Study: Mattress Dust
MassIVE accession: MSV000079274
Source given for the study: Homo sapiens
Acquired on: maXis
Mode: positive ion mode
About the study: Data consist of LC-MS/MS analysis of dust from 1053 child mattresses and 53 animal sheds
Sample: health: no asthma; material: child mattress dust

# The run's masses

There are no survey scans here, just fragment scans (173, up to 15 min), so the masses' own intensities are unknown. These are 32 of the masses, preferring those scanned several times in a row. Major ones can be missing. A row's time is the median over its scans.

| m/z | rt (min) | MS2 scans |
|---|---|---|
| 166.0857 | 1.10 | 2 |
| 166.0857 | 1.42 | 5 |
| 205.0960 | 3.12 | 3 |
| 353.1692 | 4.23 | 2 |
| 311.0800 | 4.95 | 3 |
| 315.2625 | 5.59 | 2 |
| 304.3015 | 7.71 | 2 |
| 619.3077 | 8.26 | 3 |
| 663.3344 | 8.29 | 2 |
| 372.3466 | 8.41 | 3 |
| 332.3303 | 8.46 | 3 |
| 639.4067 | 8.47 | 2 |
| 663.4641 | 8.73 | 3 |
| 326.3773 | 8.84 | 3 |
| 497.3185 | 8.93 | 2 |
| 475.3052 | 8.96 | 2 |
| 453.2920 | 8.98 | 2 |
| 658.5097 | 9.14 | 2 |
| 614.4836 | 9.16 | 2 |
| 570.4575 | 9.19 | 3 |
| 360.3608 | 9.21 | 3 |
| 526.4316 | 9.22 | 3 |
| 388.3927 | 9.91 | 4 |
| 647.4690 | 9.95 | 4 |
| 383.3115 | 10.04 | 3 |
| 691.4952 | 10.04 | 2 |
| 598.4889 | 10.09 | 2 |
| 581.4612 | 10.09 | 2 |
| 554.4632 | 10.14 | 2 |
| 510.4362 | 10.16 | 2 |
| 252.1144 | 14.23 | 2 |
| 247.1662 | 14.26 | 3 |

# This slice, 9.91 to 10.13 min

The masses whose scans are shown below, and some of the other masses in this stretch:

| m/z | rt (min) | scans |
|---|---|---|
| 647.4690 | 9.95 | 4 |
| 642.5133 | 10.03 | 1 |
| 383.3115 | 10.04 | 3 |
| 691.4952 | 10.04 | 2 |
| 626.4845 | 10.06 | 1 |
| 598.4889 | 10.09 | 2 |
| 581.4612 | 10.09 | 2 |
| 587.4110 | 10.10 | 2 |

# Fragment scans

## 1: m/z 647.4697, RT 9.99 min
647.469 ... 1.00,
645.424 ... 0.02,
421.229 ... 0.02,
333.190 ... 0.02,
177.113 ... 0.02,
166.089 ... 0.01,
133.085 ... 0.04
Ion C33H68NaO10+, likely [M+Na]+ of C33H68O10; structure open. This scan alone may not settle the call. Estimated probability 0.72.
Structure candidates for C33H68O10 [M+Na]+, most likely first: CCCCCCCCCCCCCCCOCCOCCOCCOCCOCCOCCOCCOCCOCCO 0.17; CCCCCCCCCCCCOCC(C)OCC(C)OCC(C)OCCOCCOCCOCCOCCOCCO 0.07; CCCCCCCCCCCCCOCCOCCOCCOCCOCCOCCOCCOCCOCCOCC 0.06; other 0.70
Peak formulas, by exact mass: 647.469: C33H68NaO10+ (precursor); 133.085: C6H13O3+

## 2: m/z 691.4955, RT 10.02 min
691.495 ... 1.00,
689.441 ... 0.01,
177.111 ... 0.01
Ion C35H72NaO11+, likely [M+Na]+ of C35H72O11; structure open. This ion alone may not settle the call. Estimated probability 0.77.

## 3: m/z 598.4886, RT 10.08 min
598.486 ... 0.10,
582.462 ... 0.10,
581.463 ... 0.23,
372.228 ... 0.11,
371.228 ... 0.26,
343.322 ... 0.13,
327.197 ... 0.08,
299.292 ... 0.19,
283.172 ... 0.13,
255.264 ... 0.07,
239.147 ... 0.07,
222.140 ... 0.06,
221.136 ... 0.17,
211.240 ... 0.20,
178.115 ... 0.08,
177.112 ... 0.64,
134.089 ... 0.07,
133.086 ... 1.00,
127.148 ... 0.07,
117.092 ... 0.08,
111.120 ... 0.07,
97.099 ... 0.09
[M+NH4]+ of C31H64O9; a weak lead is CCCCCCCCCCCCCCCOCCOCCOCCOCCOCCOCCOCCOCCO or something close to it. Estimated probability 0.51. Likely class: Organooxygen compounds.
Structure candidates for C31H64O9 [M+NH4]+, most likely first: CCCCCCCCCCCCCCCOCCOCCOCCOCCOCCOCCOCCOCCO 0.41; other 0.59
Peak formulas, by exact mass: 598.486: C31H68NO9+ (precursor); 582.462: C30H64NO9+ loss of CH4; 581.463: C31H65O9+ loss of NH3; 371.228: C16H35O9+; 299.292: C19H39O2+; 239.147: C10H23O6+; 211.240: C15H31+; 127.148: C9H19+; 117.092: C6H13O2+

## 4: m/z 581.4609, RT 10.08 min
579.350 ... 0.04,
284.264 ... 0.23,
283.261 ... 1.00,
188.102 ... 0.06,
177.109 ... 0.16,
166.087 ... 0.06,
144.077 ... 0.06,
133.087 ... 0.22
Elutes with scan 3, and the two masses fit one molecule, C31H64O9, as [M+NH4]+ there and [M+H]+ here. [M+H]+ of C31H64O9; a weak lead is CCCCCCCCCCCCCCCOCCOCCOCCOCCOCCOCCOCCOCCO or something close to it. Estimated probability 0.56.
Peak formulas, by exact mass: 283.261: C18H35O2+

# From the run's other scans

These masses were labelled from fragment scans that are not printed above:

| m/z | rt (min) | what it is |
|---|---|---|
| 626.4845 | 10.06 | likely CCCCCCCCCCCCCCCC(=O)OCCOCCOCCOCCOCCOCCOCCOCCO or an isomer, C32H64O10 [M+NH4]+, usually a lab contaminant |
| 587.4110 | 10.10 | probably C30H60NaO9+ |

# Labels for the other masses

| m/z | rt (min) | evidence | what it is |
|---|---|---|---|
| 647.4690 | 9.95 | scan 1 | probably C33H68O10 [M+Na]+ |
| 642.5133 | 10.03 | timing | probably [M+NH4]+ of the molecule that gives 647.4690 (C33H68O10) |
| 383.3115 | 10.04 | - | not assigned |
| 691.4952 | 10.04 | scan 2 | probably C35H72O11 [M+Na]+ |
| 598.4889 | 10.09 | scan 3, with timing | probably [M+NH4]+ of the molecule that gives 581.4612 (tentatively CCCCCCCCCCCCCCCOCCOCCOCCOCCOCCOCCOCCOCCO or an isomer), usually a lab contaminant |
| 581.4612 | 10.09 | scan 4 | tentatively CCCCCCCCCCCCCCCOCCOCCOCCOCCOCCOCCOCCOCCO or an isomer, C31H64O9 [M+H]+, usually a lab contaminant |

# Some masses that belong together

- At 9.95 min, 2 masses probably come from one molecule, C33H68O10: 647.4690 [M+Na]+ and 642.5133 [M+NH4]+.
- At 10.09 min, 2 masses probably come from one molecule, tentatively CCCCCCCCCCCCCCCOCCOCCOCCOCCOCCOCCOCCOCCO or an isomer (C31H64O9), usually a lab contaminant: 581.4612 [M+H]+ and 598.4889 [M+NH4]+.